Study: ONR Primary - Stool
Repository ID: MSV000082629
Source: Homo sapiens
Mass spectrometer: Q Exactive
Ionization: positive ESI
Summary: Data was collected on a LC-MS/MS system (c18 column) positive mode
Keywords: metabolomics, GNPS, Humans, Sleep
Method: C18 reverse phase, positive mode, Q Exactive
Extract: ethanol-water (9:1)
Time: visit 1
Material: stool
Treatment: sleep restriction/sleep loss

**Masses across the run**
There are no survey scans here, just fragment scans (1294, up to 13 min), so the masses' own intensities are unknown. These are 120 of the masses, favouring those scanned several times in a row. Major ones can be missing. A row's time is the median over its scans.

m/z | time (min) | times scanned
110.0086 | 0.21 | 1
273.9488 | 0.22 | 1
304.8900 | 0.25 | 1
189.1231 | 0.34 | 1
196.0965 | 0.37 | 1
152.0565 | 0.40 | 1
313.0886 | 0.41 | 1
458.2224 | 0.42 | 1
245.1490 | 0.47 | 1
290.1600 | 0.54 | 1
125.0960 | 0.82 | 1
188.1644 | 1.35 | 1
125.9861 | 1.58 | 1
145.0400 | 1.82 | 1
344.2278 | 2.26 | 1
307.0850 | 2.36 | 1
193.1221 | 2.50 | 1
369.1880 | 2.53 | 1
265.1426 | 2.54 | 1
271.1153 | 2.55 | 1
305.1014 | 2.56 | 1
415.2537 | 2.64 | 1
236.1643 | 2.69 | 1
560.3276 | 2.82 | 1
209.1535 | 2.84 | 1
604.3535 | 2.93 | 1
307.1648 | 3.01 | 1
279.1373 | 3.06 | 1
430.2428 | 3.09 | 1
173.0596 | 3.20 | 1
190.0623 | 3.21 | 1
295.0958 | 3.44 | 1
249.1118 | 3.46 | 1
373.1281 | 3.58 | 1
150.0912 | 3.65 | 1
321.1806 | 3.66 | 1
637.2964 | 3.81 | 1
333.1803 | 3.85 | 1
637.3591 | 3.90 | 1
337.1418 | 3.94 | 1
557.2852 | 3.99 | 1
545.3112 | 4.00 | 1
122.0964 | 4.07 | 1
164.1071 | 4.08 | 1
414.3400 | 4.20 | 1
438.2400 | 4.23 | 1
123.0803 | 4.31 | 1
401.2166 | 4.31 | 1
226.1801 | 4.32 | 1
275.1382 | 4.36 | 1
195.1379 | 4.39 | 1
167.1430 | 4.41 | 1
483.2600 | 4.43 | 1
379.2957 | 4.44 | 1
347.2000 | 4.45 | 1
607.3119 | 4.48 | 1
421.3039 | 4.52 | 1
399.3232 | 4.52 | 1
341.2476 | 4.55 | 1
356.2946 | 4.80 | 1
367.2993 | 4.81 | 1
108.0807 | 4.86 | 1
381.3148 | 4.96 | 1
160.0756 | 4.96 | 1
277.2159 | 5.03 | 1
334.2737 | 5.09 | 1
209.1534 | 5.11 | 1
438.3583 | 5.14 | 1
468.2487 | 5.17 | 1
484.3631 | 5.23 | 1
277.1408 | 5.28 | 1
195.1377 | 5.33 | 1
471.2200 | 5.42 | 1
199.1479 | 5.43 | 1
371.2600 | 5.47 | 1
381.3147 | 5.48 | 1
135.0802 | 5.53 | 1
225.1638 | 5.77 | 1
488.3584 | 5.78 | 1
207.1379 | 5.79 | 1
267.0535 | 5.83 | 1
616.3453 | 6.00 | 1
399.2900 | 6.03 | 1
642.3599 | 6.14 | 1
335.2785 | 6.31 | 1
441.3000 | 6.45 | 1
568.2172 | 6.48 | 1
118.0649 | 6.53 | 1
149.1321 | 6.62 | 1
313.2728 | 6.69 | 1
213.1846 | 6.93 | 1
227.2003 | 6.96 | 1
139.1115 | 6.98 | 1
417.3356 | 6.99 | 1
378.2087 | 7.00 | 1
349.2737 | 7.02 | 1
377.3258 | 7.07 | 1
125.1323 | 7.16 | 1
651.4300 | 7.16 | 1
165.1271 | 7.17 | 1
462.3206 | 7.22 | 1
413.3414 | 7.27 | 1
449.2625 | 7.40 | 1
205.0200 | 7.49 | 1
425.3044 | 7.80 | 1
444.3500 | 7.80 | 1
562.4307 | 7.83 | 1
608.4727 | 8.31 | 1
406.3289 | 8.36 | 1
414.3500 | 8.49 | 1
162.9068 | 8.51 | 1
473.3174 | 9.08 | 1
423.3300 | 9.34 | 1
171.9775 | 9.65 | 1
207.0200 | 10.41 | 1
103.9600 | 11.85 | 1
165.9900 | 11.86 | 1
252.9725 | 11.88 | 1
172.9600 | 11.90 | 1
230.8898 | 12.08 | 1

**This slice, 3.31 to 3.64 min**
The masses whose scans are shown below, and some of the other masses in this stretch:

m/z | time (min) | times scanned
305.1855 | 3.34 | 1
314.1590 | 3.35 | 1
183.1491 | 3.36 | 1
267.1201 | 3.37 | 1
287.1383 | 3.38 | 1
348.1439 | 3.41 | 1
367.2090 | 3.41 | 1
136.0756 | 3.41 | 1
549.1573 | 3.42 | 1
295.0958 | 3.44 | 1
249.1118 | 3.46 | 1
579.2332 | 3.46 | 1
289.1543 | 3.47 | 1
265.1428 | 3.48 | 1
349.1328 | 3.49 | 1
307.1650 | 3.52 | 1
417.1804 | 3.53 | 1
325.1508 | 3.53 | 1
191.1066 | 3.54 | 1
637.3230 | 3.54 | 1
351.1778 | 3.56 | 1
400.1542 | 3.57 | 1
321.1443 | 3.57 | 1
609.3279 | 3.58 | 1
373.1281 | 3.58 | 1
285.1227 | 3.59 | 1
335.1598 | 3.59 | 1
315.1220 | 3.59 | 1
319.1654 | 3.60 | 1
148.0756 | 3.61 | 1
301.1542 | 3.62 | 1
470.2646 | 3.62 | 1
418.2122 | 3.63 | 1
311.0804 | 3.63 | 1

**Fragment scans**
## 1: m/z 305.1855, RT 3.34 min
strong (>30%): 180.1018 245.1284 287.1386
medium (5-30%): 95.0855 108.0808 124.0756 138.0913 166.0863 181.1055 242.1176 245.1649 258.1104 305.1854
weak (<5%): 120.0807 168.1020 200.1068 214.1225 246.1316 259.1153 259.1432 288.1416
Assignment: Composition C17H25N2O3+; not identified further. Estimated probability 0.98.
Peak assignments: 95.0855 C7H11+; 108.0808 C7H10N+; 124.0756 C7H10NO+; 138.0913 C8H12NO+; 166.0863 C9H12NO2+; 168.1020 C9H14NO2+; 180.1018 C10H14NO2+; 200.1068 C13H14NO+; 242.1176 C15H16NO2+; 245.1284 C14H17N2O2+; 245.1649 C15H21N2O+; 259.1432 C15H19N2O2+; 305.1854 precursor

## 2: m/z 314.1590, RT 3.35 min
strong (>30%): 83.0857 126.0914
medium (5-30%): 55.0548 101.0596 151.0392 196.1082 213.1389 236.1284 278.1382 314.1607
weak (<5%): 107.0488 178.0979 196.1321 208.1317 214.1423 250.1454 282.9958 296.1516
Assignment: Composition C15H24NO6+; not identified further. Estimated probability 0.97.
Peak assignments: 55.0548 C4H7+; 83.0857 C6H11+; 101.0596 C5H9O2+; 126.0914 C7H12NO+; 151.0392 C8H7O3+; 236.1284 C13H18NO3+; 278.1382 C15H20NO4+; 314.1607 precursor

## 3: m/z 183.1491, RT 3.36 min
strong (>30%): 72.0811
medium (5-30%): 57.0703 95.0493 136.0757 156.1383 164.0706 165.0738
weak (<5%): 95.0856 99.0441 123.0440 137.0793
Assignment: Composition C10H19N2O+; not identified further. Estimated probability 0.98.
Peak assignments: 57.0703 C4H9+; 72.0811 C4H10N+; 95.0493 C6H7O+; 156.1383 C9H18NO+

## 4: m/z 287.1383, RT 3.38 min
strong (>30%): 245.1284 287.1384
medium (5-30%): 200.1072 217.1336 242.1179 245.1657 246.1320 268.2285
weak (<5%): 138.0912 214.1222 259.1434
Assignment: Best ion formula, uncertain: C16H19N2O3+. Estimated probability 0.60.
Peak assignments: 138.0912 C8H12NO+; 200.1072 C13H14NO+; 217.1336 C13H17N2O+; 242.1179 C15H16NO2+; 245.1284 C14H17N2O2+; 287.1384 precursor

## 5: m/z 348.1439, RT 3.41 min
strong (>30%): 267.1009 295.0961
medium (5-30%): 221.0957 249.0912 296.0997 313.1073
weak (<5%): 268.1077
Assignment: Composition C18H22NO6+; not identified further. Estimated probability 0.99.
Peak assignments: 221.0957 C16H13O+; 249.0912 C17H13O2+; 267.1009 C17H15O3+; 295.0961 C18H15O4+; 313.1073 C18H17O5+

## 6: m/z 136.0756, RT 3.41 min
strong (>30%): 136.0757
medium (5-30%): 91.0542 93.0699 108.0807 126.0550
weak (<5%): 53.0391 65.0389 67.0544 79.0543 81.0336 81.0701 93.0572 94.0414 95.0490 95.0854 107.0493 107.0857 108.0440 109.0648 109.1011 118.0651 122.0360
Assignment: Composition C8H10NO+; not identified further. Estimated probability 1.00.
Peak assignments: 53.0391 C4H5+; 65.0389 C5H5+; 67.0544 C5H7+; 79.0543 C6H7+; 81.0701 C6H9+; 91.0542 C7H7+; 93.0699 C7H9+; 95.0490 C6H7O+; 107.0493 C7H7O+; 108.0807 C7H10N+; 109.0648 C7H9O+; 118.0651 C8H8N+; 136.0757 precursor

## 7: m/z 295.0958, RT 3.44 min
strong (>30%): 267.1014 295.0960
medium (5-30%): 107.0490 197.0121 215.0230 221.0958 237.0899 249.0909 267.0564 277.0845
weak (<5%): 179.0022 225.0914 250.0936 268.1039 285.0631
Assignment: Composition C18H15O4+; not identified further. Estimated probability 1.00.
Peak assignments: 107.0490 C7H7O+; 221.0958 C16H13O+; 225.0914 C15H13O2+; 249.0909 C17H13O2+; 267.1014 C17H15O3+; 295.0960 precursor

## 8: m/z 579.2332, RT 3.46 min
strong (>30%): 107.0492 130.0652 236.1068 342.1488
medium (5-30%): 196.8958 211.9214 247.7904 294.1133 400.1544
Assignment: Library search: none. Tentative formulas, best first: C31H35N2O9+, score 0.24. Low-mass fragments fit 130.0652 C9H8N+, 107.0492 C7H7O+. Possible markers: 130.0652 (indole methylene).

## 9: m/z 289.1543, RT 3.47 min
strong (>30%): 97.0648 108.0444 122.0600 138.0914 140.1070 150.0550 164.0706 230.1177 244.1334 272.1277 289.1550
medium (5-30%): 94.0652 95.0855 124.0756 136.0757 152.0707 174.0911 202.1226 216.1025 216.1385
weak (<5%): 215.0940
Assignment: Composition C16H21N2O3+; not identified further. Estimated probability 0.99.
Peak assignments: 94.0652 C6H8N+; 95.0855 C7H11+; 97.0648 C6H9O+; 108.0444 C6H6NO+; 122.0600 C7H8NO+; 124.0756 C7H10NO+; 136.0757 C8H10NO+; 138.0914 C8H12NO+; 140.1070 C8H14NO+; 150.0550 C8H8NO2+; 152.0707 C8H10NO2+; 164.0706 C9H10NO2+; 174.0911 C11H12NO+; 202.1226 C13H16NO+; 216.1025 C13H14NO2+; 216.1385 C14H18NO+; 230.1177 C14H16NO2+; 244.1334 C15H18NO2+; 272.1277 C16H18NO3+; 289.1550 precursor

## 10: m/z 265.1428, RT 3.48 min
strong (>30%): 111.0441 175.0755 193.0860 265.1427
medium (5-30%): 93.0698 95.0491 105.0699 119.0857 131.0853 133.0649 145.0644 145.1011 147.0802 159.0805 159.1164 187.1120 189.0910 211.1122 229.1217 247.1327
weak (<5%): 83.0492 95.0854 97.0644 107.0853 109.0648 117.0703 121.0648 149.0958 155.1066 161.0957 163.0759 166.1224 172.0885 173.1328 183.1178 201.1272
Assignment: Composition C15H21O4+; not identified further. Estimated probability 1.00.
Peak assignments: 83.0492 C5H7O+; 93.0698 C7H9+; 95.0491 C6H7O+; 95.0854 C7H11+; 97.0644 C6H9O+; 105.0699 C8H9+; 107.0853 C8H11+; 109.0648 C7H9O+; 111.0441 C6H7O2+; 117.0703 C9H9+; 119.0857 C9H11+; 121.0648 C8H9O+; 131.0853 C10H11+; 133.0649 C9H9O+; 145.0644 C10H9O+; 145.1011 C11H13+; 147.0802 C10H11O+; 149.0958 C10H13O+; 155.1066 C9H15O2+; 159.0805 C11H11O+; 159.1164 C12H15+; 161.0957 C11H13O+; 163.0759 C10H11O2+; 173.1328 C13H17+; 175.0755 C11H11O2+; 183.1178 C14H15+; 187.1120 C13H15O+; 189.0910 C12H13O2+; 193.0860 C11H13O3+; 201.1272 C14H17O+; 211.1122 C15H15O+; 229.1217 C15H17O2+; 247.1327 C15H19O3+; 265.1427 precursor

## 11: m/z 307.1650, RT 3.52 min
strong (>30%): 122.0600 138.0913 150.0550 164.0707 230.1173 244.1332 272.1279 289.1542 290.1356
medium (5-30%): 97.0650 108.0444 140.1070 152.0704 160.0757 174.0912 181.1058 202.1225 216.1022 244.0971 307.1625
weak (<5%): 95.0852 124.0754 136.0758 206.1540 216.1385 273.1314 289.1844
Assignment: Composition C16H23N2O4+; not identified further. Estimated probability 0.98.
Peak assignments: 97.0650 C6H9O+; 108.0444 C6H6NO+; 122.0600 C7H8NO+; 124.0754 C7H10NO+; 136.0758 C8H10NO+; 138.0913 C8H12NO+; 140.1070 C8H14NO+; 150.0550 C8H8NO2+; 152.0704 C8H10NO2+; 160.0757 C10H10NO+; 164.0707 C9H10NO2+; 174.0912 C11H12NO+; 202.1225 C13H16NO+; 216.1022 C13H14NO2+; 216.1385 C14H18NO+; 230.1173 C14H16NO2+; 244.0971 C14H14NO3+; 244.1332 C15H18NO2+; 272.1279 C16H18NO3+; 289.1542 C16H21N2O3+; 307.1625 precursor

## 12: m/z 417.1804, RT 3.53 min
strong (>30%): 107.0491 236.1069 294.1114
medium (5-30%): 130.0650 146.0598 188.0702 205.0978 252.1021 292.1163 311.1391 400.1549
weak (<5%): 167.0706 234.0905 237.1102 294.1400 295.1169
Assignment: Ion C25H25N2O4+, likely [M+H]+ of C25H24N2O4; structure open. Estimated probability 0.94.
Peak assignments: 107.0491 C7H7O+; 130.0650 C9H8N+; 146.0598 C9H8NO+; 188.0702 C11H10NO2+; 205.0978 C11H13N2O2+; 234.0905 C16H12NO+; 236.1069 C16H14NO+; 252.1021 C16H14NO2+; 294.1114 C18H16NO3+; 311.1391 C18H19N2O3+; 400.1549 C25H22NO4+

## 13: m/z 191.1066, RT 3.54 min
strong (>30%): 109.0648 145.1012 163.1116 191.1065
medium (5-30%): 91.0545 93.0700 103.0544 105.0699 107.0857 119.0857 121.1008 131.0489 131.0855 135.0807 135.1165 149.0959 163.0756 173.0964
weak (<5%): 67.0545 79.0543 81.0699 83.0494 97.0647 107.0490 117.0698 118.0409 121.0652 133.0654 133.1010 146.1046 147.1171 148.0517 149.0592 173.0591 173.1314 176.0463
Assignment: Composition C12H15O2+; not identified further. Estimated probability 1.00.
Peak assignments: 67.0545 C5H7+; 81.0699 C6H9+; 91.0545 C7H7+; 93.0700 C7H9+; 103.0544 C8H7+; 105.0699 C8H9+; 107.0490 C7H7O+; 107.0857 C8H11+; 109.0648 C7H9O+; 117.0698 C9H9+; 119.0857 C9H11+; 121.1008 C9H13+; 131.0489 C9H7O+; 131.0855 C10H11+; 133.0654 C9H9O+; 133.1010 C10H13+; 135.0807 C9H11O+; 135.1165 C10H15+; 145.1012 C11H13+; 147.1171 C11H15+; 149.0959 C10H13O+; 163.0756 C10H11O2+; 163.1116 C11H15O+; 173.0964 C12H13O+; 191.1065 precursor

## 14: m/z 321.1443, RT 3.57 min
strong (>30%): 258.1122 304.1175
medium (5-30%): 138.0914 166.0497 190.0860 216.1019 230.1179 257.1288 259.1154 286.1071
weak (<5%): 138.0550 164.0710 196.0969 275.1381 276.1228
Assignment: Composition C16H21N2O5+; not identified further. Estimated probability 1.00.
Peak assignments: 138.0914 C8H12NO+; 164.0710 C9H10NO2+; 166.0497 C8H8NO3+; 190.0860 C11H12NO2+; 216.1019 C13H14NO2+; 230.1179 C14H16NO2+; 257.1288 C15H17N2O2+; 258.1122 C15H16NO3+; 275.1381 C15H19N2O3+; 276.1228 C15H18NO4+; 286.1071 C16H16NO4+; 304.1175 C16H18NO5+

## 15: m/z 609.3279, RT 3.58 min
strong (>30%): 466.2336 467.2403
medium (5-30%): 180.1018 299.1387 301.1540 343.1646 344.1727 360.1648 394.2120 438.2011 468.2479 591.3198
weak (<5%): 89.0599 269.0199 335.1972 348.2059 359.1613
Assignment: Ion C33H45N4O7+, likely [M+H]+ of C33H44N4O7; structure open. Estimated probability 0.99. Likely class: Tetrapyrroles and derivatives.
Peak assignments: 180.1018 C10H14NO2+; 299.1387 C17H19N2O3+; 301.1540 C17H21N2O3+; 335.1972 C18H27N2O4+; 343.1646 C19H23N2O4+; 344.1727 C19H24N2O4+•; 394.2120 C23H28N3O3+; 438.2011 C24H28N3O5+; 466.2336 C26H32N3O5+; 467.2403 C26H33N3O5+•; 468.2479 C26H34N3O5+; 591.3198 C33H43N4O6+

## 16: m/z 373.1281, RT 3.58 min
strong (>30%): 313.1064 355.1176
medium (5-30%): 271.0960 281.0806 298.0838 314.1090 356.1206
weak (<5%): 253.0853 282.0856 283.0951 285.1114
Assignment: Ion C20H21O7+, likely [M+H]+ of C20H20O7; structure open. Estimated probability 0.88.
Peak assignments: 253.0853 C16H13O3+; 271.0960 C16H15O4+; 281.0806 C17H13O4+; 313.1064 C18H17O5+; 355.1176 C20H19O6+

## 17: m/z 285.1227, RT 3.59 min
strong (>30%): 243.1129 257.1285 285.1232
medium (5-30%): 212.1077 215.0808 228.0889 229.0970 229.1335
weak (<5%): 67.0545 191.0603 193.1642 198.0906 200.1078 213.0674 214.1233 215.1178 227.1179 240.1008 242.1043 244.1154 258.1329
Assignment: Composition C16H17N2O3+; not identified further. Estimated probability 0.99.
Peak assignments: 198.0906 C13H12NO+; 200.1078 C13H14NO+; 212.1077 C14H14NO+; 214.1233 C14H16NO+; 215.0808 C12H11N2O2+; 215.1178 C13H15N2O+; 227.1179 C14H15N2O+; 228.0889 C13H12N2O2+•; 229.0970 C13H13N2O2+; 229.1335 C14H17N2O+; 243.1129 C14H15N2O2+; 257.1285 C15H17N2O2+; 285.1232 precursor
Structure candidates for C16H16N2O3 [M+H]+, most likely first: CCCc1cc(=O)[nH]c2c1C(=O)C1=C(NC=CC1C)C2=O: 0.06; CCC1=C(C)C(=O)n2c1cc1c(C)c(C=O)c(C)n1c2=O: 0.04; not listed: 0.90

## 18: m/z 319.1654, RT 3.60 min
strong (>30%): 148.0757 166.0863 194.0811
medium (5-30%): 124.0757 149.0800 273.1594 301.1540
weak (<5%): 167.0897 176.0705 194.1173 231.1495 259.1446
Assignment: Ion C17H23N2O4+, likely [M+H]+ of C17H22N2O4; structure open. Estimated probability 0.96.
Peak assignments: 124.0757 C7H10NO+; 148.0757 C9H10NO+; 166.0863 C9H12NO2+; 176.0705 C10H10NO2+; 194.0811 C10H12NO3+; 194.1173 C11H16NO2+; 273.1594 C16H21N2O2+; 301.1540 C17H21N2O3+

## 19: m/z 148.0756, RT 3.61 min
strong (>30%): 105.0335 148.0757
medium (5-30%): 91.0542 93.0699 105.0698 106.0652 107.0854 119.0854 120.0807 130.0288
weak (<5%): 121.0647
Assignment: Composition C9H10NO+; not identified further. Estimated probability 1.00.
Peak assignments: 91.0542 C7H7+; 93.0699 C7H9+; 105.0335 C7H5O+; 105.0698 C8H9+; 106.0652 C7H8N+; 120.0807 C8H10N+; 148.0757 precursor
Structure candidates, most likely first: 3-amino-3-phenylpropionic acid, NC(CC(=O)O)c1ccccc1 as [M+H-H2O]+: 0.11; 3-hydroxy-3-phenylpropionitrile, N#CCC(O)c1ccccc1 as [M+H]+: 0.04; not listed: 0.85

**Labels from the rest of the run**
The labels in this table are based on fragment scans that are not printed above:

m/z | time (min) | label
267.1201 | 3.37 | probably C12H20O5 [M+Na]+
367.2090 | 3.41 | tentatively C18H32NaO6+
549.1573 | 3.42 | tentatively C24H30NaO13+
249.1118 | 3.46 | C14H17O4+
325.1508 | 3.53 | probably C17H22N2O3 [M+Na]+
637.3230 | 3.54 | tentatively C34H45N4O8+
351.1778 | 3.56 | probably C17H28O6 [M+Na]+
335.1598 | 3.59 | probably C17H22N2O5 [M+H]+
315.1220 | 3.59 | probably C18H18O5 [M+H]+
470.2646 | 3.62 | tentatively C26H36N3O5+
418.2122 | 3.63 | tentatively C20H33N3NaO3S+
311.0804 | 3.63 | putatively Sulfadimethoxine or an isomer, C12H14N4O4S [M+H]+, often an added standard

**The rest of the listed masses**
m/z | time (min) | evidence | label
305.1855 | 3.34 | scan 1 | C17H25N2O3+
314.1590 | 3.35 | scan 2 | C15H24NO6+
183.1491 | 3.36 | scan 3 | C10H19N2O+
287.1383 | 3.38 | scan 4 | tentatively C16H19N2O3+
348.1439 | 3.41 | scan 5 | C18H22NO6+
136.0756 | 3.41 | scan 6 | C8H10NO+
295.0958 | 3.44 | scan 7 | C18H15O4+
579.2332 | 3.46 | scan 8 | not assigned
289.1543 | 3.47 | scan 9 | C16H21N2O3+
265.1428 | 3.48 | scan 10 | C15H21O4+
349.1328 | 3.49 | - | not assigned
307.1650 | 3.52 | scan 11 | C16H23N2O4+
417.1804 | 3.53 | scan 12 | probably C25H24N2O4 [M+H]+
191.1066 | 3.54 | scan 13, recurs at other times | C12H15O2+ (perhaps background, or a peak's tail)
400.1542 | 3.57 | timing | probably [M+H-NH3]+ of the molecule that gives 417.1804 (C25H24N2O4)
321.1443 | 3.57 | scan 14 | C16H21N2O5+
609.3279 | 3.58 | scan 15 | probably C33H44N4O7 [M+H]+
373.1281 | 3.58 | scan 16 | probably C20H20O7 [M+H]+
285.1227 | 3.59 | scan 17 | C16H17N2O3+
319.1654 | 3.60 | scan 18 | probably C17H22N2O4 [M+H]+
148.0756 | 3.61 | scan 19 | C9H10NO+
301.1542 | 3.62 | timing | probably [M+H-H2O]+ of the molecule that gives 319.1654 (C17H22N2O4)

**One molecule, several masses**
- At 3.53 min, 2 masses probably come from one molecule, C25H24N2O4: 417.1804 [M+H]+ and 400.1542 [M+H-NH3]+.
- At 3.60 min, 2 masses probably come from one molecule, C17H22N2O4: 319.1654 [M+H]+ and 301.1542 [M+H-H2O]+.